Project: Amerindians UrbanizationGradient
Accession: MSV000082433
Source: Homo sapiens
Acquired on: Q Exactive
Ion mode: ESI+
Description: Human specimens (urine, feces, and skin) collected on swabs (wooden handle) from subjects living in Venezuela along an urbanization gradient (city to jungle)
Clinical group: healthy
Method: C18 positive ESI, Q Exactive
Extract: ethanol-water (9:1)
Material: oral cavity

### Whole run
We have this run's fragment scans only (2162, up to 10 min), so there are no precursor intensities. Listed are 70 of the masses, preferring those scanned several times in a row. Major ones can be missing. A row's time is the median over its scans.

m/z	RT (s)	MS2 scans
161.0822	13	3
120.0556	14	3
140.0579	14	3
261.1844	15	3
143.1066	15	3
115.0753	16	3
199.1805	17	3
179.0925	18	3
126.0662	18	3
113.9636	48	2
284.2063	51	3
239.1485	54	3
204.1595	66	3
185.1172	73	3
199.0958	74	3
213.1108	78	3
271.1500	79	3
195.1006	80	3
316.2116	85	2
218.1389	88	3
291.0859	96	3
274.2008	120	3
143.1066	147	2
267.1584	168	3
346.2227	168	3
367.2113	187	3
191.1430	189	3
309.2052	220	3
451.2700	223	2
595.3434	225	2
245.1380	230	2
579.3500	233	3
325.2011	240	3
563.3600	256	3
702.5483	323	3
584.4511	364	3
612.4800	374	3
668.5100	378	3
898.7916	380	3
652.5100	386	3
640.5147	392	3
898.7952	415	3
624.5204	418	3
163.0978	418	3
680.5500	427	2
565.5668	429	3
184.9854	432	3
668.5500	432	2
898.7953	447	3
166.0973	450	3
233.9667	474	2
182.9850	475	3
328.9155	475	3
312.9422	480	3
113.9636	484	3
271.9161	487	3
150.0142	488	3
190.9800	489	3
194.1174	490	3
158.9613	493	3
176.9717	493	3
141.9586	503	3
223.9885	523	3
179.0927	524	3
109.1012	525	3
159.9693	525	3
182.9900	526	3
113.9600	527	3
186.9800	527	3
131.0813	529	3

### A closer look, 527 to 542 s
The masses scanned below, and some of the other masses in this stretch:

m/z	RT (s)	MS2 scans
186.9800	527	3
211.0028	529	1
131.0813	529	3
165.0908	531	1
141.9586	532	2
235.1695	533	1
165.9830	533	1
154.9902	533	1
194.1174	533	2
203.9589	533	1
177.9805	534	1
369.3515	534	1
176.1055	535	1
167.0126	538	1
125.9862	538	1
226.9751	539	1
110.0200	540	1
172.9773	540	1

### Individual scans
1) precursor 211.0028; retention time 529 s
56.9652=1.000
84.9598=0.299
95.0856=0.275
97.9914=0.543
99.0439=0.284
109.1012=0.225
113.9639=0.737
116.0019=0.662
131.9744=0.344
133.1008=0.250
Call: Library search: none. No formula scored well.

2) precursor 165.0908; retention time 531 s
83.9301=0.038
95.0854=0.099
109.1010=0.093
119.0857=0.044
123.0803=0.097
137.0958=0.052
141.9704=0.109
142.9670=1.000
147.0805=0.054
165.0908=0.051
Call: Ion formula C10H13O2+; adduct and structure open. Some main peaks are unassigned, so the spectrum may be mixed.

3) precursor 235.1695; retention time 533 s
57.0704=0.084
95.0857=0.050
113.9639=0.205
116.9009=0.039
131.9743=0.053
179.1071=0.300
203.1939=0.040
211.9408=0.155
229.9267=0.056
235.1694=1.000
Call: Tentatively 3,5-Ditert-butyl-4-hydroxybenzaldehyde, CC(C)(C)c1cc(C=O)cc(C(C)(C)C)c1O or a related isomer (C15H22O2, [M+H]+).

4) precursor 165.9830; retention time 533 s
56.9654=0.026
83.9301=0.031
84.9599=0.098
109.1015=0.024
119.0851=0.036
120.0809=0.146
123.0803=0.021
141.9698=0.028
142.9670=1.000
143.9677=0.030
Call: Likely inorganic or metal-containing ion.

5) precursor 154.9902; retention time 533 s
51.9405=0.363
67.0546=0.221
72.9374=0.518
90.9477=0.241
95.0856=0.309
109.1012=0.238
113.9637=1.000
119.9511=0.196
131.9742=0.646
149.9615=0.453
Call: Likely inorganic or metal-containing ion.

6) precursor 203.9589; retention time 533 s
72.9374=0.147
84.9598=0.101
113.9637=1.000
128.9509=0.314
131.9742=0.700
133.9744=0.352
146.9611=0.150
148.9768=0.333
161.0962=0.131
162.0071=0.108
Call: Likely inorganic or metal-containing ion.

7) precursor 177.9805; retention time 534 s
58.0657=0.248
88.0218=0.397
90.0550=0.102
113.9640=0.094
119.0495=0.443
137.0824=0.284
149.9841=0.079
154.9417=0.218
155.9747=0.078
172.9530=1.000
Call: Reads as iron adduct ion (FeC3H8NO4+).

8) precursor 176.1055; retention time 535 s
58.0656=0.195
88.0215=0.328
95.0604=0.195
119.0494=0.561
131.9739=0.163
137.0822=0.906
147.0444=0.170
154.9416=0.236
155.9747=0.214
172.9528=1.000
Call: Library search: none. No formula scored well. Low-mass fragments fit 58.0656 C3H8N+.

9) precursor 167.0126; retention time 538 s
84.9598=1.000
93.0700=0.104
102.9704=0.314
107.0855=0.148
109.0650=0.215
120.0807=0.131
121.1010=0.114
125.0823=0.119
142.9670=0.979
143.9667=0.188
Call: Likely inorganic or metal-containing ion. A better scan would help confirm this.

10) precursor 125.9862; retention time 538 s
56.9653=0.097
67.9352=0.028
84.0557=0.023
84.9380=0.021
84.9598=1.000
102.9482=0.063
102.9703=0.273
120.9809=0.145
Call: Likely inorganic or metal-containing ion.

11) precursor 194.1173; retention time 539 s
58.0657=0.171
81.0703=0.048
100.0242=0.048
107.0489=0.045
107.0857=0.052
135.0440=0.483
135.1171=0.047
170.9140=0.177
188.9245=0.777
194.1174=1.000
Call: Ion formula C11H16NO2+; adduct and structure open.

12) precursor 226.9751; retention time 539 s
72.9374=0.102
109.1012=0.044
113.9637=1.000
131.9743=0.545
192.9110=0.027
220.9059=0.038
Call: Reads as iron adduct ion (FeC6H7N2O4+).

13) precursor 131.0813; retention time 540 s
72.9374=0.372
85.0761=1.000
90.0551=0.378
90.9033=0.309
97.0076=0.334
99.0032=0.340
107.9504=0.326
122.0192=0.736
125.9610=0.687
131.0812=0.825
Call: Ion formula C5H11N2O2+; adduct and structure open. Some main peaks are unassigned, so the spectrum may be mixed.

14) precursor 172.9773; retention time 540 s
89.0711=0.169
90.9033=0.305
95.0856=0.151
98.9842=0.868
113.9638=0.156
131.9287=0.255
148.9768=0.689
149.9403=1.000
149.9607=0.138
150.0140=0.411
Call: Likely inorganic or metal-containing ion.

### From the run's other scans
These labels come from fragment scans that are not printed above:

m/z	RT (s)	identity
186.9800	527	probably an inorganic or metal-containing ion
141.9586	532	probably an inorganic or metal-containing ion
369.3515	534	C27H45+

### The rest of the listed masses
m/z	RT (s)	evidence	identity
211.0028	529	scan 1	unassigned
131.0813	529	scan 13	probably C5H11N2O2+ (the spectrum may be mixed)
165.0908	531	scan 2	probably C10H13O2+ (the spectrum may be mixed)
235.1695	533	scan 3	tentatively 3,5-Ditert-butyl-4-hydroxybenzaldehyde or an isomer, C15H22O2 [M+H]+, usually a lab contaminant
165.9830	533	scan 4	probably an inorganic or metal-containing ion
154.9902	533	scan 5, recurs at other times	probably an inorganic or metal-containing ion (perhaps background, or a peak's tail)
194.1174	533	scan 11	probably C11H16NO2+
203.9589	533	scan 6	probably an inorganic or metal-containing ion
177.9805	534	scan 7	probably an iron adduct ion
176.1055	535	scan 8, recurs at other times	unassigned (perhaps background, or a peak's tail)
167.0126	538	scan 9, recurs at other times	probably an inorganic or metal-containing ion (perhaps background, or a peak's tail)
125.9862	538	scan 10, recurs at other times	probably an inorganic or metal-containing ion (perhaps background, or a peak's tail)
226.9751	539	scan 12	probably an iron adduct ion
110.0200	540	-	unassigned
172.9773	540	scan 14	probably an inorganic or metal-containing ion